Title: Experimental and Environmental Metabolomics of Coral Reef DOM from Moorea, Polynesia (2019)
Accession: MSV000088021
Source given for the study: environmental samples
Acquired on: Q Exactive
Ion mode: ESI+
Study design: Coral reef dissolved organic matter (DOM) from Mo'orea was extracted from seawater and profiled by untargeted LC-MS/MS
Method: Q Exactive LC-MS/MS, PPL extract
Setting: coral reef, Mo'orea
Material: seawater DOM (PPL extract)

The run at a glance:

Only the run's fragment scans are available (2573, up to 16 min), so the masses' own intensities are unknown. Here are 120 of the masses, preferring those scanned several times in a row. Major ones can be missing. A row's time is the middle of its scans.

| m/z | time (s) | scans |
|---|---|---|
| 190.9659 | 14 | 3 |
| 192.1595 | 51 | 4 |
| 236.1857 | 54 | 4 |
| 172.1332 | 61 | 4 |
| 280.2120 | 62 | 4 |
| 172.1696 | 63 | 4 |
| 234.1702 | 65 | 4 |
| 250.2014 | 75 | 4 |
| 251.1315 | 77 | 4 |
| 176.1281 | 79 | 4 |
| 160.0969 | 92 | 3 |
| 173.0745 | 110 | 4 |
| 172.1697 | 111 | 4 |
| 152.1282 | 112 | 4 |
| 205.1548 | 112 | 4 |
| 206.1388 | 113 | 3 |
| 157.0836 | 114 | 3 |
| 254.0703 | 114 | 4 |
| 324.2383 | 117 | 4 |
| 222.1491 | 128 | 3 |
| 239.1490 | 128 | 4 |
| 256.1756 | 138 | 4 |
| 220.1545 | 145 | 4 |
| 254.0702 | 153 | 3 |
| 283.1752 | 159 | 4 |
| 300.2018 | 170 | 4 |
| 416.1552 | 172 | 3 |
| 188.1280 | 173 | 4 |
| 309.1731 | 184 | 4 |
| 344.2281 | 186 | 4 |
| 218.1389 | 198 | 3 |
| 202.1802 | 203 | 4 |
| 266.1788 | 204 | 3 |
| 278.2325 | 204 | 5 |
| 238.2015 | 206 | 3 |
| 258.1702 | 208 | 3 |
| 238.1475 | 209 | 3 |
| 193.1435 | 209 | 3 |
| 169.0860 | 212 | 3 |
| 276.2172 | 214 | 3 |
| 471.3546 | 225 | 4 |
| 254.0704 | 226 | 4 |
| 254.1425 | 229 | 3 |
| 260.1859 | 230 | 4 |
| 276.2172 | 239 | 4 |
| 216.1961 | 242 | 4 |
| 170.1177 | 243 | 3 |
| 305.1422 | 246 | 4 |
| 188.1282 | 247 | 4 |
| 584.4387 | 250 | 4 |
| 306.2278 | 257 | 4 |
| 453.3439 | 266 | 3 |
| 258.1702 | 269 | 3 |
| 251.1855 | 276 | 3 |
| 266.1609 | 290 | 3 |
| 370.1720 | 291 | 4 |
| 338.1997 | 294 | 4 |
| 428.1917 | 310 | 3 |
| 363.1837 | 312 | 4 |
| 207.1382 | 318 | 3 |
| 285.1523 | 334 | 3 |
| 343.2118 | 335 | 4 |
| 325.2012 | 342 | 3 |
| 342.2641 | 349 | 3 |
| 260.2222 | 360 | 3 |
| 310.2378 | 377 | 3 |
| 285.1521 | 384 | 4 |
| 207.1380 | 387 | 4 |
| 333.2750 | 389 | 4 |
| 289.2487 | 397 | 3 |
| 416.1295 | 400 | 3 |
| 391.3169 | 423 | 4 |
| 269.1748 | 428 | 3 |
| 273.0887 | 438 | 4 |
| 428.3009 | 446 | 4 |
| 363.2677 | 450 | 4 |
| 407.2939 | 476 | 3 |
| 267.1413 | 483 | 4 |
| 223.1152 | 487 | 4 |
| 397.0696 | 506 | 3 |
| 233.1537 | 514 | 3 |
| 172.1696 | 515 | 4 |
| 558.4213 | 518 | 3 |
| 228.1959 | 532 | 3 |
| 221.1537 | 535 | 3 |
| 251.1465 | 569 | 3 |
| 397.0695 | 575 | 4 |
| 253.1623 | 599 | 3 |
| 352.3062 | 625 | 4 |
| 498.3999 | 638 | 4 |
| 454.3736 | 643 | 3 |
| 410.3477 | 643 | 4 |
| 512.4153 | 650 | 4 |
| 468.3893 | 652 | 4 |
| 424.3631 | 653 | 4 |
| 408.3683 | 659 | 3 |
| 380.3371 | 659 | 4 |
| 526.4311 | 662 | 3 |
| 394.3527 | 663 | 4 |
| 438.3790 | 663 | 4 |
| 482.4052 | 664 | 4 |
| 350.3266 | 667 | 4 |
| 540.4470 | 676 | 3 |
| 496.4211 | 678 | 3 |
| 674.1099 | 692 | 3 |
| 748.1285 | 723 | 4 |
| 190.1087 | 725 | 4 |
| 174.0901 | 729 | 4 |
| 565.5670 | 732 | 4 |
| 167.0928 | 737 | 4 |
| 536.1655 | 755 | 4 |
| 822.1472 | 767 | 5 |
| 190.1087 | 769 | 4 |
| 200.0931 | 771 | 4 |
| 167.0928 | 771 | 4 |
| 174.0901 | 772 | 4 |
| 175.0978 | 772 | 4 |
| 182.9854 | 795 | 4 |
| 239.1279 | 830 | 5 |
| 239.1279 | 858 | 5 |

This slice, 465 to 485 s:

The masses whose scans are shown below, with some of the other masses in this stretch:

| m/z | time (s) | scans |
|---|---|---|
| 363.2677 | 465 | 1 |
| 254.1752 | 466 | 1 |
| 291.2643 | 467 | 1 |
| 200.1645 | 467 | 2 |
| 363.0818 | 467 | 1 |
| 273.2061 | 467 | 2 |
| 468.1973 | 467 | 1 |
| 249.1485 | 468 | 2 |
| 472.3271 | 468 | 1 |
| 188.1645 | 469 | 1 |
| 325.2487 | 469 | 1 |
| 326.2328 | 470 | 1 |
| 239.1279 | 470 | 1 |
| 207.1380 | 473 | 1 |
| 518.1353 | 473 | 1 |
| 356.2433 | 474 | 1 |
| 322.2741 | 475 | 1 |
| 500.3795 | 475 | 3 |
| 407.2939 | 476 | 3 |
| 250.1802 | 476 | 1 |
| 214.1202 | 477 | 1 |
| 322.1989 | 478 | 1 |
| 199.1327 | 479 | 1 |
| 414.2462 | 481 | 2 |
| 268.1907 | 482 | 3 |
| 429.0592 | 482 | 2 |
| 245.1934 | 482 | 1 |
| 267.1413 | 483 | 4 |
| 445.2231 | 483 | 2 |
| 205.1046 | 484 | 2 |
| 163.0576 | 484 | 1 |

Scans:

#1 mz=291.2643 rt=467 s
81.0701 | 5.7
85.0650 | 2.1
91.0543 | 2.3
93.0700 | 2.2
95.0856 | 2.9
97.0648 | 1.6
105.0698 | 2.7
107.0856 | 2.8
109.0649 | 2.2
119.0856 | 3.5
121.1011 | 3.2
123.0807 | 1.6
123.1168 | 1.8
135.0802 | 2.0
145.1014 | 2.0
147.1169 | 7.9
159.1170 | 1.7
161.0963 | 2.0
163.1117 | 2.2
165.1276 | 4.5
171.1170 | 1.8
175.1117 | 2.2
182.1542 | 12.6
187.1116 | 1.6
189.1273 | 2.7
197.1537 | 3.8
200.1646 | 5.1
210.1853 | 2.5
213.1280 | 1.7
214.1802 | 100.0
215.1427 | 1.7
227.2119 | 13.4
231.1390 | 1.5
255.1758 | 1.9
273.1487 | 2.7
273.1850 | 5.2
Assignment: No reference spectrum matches. Formula candidates: C15H35N2O3+ 0.13. Low-mass fragments fit 81.0701 C6H9+.

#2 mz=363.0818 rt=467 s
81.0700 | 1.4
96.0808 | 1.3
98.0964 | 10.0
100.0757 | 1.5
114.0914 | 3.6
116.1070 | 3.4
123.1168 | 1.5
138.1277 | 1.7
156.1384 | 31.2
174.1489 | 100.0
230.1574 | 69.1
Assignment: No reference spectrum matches. Formula: undetermined. Low-mass fragments fit 156.1384 C9H18NO+, 98.0964 C6H12N+.

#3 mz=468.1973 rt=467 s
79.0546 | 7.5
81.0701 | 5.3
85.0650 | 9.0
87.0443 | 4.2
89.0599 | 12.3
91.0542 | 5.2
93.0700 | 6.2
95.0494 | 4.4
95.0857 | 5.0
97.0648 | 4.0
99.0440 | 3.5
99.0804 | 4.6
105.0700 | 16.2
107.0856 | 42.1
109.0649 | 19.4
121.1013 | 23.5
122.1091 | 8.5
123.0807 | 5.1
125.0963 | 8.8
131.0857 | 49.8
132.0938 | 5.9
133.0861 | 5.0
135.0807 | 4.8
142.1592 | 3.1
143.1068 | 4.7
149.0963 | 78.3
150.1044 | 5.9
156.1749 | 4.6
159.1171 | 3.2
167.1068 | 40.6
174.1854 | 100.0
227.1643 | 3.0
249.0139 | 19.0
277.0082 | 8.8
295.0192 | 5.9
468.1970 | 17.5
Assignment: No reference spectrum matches. Formula candidates: C21H30N3O9+ 0.13. Low-mass fragments fit 174.1854 C10H24NO+, 167.1068 C10H15O2+, 149.0963 C10H13O+, 131.0857 C10H11+, 107.0856 C8H11+.

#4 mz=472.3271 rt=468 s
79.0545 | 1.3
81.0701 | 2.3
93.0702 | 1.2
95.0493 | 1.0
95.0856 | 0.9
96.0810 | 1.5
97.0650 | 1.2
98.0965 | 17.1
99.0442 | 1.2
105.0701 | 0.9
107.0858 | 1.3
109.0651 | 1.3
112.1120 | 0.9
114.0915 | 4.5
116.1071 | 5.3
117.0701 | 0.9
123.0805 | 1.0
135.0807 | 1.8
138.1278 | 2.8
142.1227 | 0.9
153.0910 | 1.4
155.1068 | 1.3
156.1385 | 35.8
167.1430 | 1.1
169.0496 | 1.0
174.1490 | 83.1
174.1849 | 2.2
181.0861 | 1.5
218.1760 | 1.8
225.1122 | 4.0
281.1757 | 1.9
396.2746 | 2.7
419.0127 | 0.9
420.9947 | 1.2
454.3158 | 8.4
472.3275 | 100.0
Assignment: Likely formula C25H45NO7 ([M+H]+, ion C25H46NO7+).

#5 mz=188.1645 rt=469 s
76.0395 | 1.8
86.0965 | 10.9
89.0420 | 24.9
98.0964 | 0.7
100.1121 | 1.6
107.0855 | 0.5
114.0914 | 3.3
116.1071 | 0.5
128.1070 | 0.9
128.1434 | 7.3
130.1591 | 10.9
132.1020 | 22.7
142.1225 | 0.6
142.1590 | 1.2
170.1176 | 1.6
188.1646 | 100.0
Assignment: The ion is C10H22NO2+. Class: Carboxylic acids and derivatives.

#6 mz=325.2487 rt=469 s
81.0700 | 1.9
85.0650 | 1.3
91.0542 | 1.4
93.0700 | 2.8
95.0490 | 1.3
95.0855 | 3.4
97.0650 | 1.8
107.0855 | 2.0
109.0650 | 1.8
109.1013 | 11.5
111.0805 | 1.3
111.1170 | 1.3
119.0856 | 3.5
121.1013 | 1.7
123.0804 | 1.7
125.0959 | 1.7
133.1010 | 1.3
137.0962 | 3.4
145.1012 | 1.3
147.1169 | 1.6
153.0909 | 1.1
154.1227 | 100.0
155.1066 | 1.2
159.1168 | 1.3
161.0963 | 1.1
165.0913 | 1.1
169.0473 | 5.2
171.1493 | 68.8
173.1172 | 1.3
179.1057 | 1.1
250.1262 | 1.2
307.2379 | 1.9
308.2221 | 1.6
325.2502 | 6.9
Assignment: Likely formula C18H32N2O3 ([M+H]+, ion C18H33N2O3+).

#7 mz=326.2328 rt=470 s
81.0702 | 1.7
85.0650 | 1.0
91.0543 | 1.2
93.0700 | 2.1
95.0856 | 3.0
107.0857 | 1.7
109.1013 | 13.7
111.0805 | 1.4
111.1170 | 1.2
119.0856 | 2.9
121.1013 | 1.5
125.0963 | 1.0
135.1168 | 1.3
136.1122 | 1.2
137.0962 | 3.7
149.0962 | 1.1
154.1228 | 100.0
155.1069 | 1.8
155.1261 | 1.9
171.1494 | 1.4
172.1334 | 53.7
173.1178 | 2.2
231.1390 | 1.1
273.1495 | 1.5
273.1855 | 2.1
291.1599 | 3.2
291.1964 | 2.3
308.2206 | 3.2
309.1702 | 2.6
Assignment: The ion is C18H32NO4+.

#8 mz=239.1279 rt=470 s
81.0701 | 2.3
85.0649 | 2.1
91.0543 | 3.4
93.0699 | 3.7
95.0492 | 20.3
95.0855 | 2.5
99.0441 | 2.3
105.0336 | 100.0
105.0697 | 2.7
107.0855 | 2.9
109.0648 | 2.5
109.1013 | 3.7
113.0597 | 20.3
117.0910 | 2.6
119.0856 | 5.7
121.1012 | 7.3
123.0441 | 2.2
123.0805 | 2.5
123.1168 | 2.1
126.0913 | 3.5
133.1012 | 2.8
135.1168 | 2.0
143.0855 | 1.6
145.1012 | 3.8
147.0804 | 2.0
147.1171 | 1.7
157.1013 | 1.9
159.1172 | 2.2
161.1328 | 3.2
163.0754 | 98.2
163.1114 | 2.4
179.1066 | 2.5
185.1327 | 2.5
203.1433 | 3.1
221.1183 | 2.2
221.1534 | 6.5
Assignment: Likely formula C13H18O4 ([M+H]+, ion C13H19O4+).

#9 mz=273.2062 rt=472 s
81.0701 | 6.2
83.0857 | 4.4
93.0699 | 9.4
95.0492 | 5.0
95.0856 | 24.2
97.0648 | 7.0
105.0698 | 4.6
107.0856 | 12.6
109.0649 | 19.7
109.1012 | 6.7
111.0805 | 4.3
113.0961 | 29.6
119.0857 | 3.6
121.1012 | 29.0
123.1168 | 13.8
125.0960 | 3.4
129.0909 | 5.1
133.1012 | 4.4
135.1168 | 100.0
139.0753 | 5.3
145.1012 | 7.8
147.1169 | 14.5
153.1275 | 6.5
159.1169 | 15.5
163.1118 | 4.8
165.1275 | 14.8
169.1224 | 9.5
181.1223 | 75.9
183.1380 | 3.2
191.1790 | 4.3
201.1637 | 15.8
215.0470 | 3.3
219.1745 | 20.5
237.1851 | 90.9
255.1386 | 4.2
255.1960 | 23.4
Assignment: Likely formula C15H28O4 ([M+H]+, ion C15H29O4+).

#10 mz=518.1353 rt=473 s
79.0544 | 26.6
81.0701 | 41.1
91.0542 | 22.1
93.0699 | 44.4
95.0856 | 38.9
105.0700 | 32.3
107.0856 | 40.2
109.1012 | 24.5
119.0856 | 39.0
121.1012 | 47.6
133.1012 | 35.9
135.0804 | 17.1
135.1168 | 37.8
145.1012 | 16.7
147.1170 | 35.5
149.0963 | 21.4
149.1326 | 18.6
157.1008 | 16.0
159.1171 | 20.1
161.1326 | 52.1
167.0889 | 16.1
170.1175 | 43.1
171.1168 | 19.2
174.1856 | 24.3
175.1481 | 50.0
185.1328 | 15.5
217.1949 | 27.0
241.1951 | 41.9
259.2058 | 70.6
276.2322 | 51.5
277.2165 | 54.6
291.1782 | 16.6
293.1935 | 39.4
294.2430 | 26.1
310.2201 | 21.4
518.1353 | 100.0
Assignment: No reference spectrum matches. Formula: undetermined. Low-mass fragments fit 170.1175 C9H16NO2+, 161.1326 C12H17+, 121.1012 C9H13+, 93.0699 C7H9+, 81.0701 C6H9+.

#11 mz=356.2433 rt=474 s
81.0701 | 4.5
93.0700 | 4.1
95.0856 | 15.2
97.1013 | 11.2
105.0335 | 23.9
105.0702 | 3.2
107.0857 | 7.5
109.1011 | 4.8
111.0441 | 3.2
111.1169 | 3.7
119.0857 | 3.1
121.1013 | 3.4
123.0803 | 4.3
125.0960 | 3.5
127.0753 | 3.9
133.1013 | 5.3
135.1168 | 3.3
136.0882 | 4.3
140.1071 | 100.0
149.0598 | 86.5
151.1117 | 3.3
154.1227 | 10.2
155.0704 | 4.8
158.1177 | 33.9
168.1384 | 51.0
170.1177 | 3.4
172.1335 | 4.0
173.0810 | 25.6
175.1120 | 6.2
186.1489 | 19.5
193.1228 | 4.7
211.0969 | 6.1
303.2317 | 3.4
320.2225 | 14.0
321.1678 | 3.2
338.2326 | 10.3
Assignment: Likely formula C19H33NO5 ([M+H]+, ion C19H34NO5+).

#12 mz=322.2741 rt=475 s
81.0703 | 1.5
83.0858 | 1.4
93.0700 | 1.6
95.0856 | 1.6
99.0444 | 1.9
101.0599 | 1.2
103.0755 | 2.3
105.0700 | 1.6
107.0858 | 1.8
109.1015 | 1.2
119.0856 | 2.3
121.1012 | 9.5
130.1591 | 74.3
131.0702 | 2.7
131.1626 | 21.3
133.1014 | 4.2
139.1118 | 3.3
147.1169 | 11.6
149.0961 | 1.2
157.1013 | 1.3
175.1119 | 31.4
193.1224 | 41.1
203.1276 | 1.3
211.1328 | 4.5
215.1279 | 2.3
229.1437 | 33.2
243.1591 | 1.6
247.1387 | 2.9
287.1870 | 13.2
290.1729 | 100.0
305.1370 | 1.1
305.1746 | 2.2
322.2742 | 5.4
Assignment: Likely formula C20H35NO2 ([M+H]+, ion C20H36NO2+).

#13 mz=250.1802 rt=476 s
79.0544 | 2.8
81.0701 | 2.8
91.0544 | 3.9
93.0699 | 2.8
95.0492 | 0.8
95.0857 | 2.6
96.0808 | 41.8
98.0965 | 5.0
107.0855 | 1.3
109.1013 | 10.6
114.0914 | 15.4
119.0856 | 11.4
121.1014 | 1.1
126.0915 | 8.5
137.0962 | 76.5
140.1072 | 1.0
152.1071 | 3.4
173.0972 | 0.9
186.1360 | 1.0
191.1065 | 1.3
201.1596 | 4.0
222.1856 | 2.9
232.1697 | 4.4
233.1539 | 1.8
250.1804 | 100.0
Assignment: The ion is C15H24NO2+.

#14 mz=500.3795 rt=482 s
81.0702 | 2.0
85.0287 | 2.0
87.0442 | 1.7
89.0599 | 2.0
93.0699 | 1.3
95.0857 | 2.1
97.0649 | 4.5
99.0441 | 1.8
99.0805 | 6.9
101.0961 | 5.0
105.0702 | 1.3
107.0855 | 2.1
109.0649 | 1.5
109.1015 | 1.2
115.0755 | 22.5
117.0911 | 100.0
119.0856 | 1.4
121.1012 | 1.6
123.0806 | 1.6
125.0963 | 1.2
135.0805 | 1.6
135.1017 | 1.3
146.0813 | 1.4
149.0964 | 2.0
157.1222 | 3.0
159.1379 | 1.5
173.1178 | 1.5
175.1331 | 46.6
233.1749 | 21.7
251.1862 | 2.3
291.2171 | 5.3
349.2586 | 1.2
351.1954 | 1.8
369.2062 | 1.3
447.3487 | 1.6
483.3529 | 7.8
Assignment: [M+NH4]+ of C24H50O9, probably PPG (8), CC(O)COC(C)COC(C)COC(C)COC(C)COC(C)COC(C)COC(C)CO. Class: Organooxygen compounds.
Possible structures for C24H50O9 [M+NH4]+ (probability):
  PPG (8), CC(O)COC(C)COC(C)COC(C)COC(C)COC(C)COC(C)COC(C)CO 0.76
  OCCCOCCCOCCCOCCCOCCCOCCCOCCCOCCCO 0.05
  CC(O)COC(C)COC(C)COC(C)COCC(C)OCC(C)OCC(C)OCC(C)O 0.04
  not listed 0.15

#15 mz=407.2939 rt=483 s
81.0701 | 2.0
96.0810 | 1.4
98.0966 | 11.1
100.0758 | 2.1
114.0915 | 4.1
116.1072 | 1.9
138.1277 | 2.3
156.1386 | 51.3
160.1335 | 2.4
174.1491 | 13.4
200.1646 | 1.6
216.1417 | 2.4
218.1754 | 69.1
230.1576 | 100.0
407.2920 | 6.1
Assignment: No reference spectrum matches. Formula candidates: C20H43N2O4S+ 0.89. Low-mass fragments fit 174.1491 C9H20NO2+, 156.1386 C9H18NO+, 98.0966 C6H12N+.

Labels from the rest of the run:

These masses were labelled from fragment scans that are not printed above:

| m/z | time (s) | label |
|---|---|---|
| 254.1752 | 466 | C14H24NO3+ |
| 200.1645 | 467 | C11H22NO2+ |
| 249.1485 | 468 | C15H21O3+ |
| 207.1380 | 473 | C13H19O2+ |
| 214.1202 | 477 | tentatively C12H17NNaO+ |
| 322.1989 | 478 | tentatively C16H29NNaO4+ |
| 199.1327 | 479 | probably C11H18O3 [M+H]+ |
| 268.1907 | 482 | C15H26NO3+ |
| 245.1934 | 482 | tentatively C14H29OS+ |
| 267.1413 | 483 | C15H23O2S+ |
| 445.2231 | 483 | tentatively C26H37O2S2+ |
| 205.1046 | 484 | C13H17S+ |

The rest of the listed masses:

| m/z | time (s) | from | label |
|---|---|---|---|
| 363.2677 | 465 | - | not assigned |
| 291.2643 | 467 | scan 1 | not assigned |
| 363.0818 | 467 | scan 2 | not assigned |
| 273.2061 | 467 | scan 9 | probably C15H28O4 [M+H]+ |
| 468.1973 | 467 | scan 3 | not assigned |
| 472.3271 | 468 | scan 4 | probably C25H45NO7 [M+H]+ |
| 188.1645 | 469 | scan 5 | C10H22NO2+ |
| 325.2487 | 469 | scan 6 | probably C18H32N2O3 [M+H]+ |
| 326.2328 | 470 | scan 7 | C18H32NO4+ |
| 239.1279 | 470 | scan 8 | probably C13H18O4 [M+H]+ |
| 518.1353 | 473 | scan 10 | not assigned |
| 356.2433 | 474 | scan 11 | probably C19H33NO5 [M+H]+ |
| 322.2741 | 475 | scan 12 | probably C20H35NO2 [M+H]+ |
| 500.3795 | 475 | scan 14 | likely PPG (8), C24H50O9 [M+NH4]+, usually a lab contaminant |
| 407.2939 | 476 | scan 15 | not assigned |
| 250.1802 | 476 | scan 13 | C15H24NO2+ |
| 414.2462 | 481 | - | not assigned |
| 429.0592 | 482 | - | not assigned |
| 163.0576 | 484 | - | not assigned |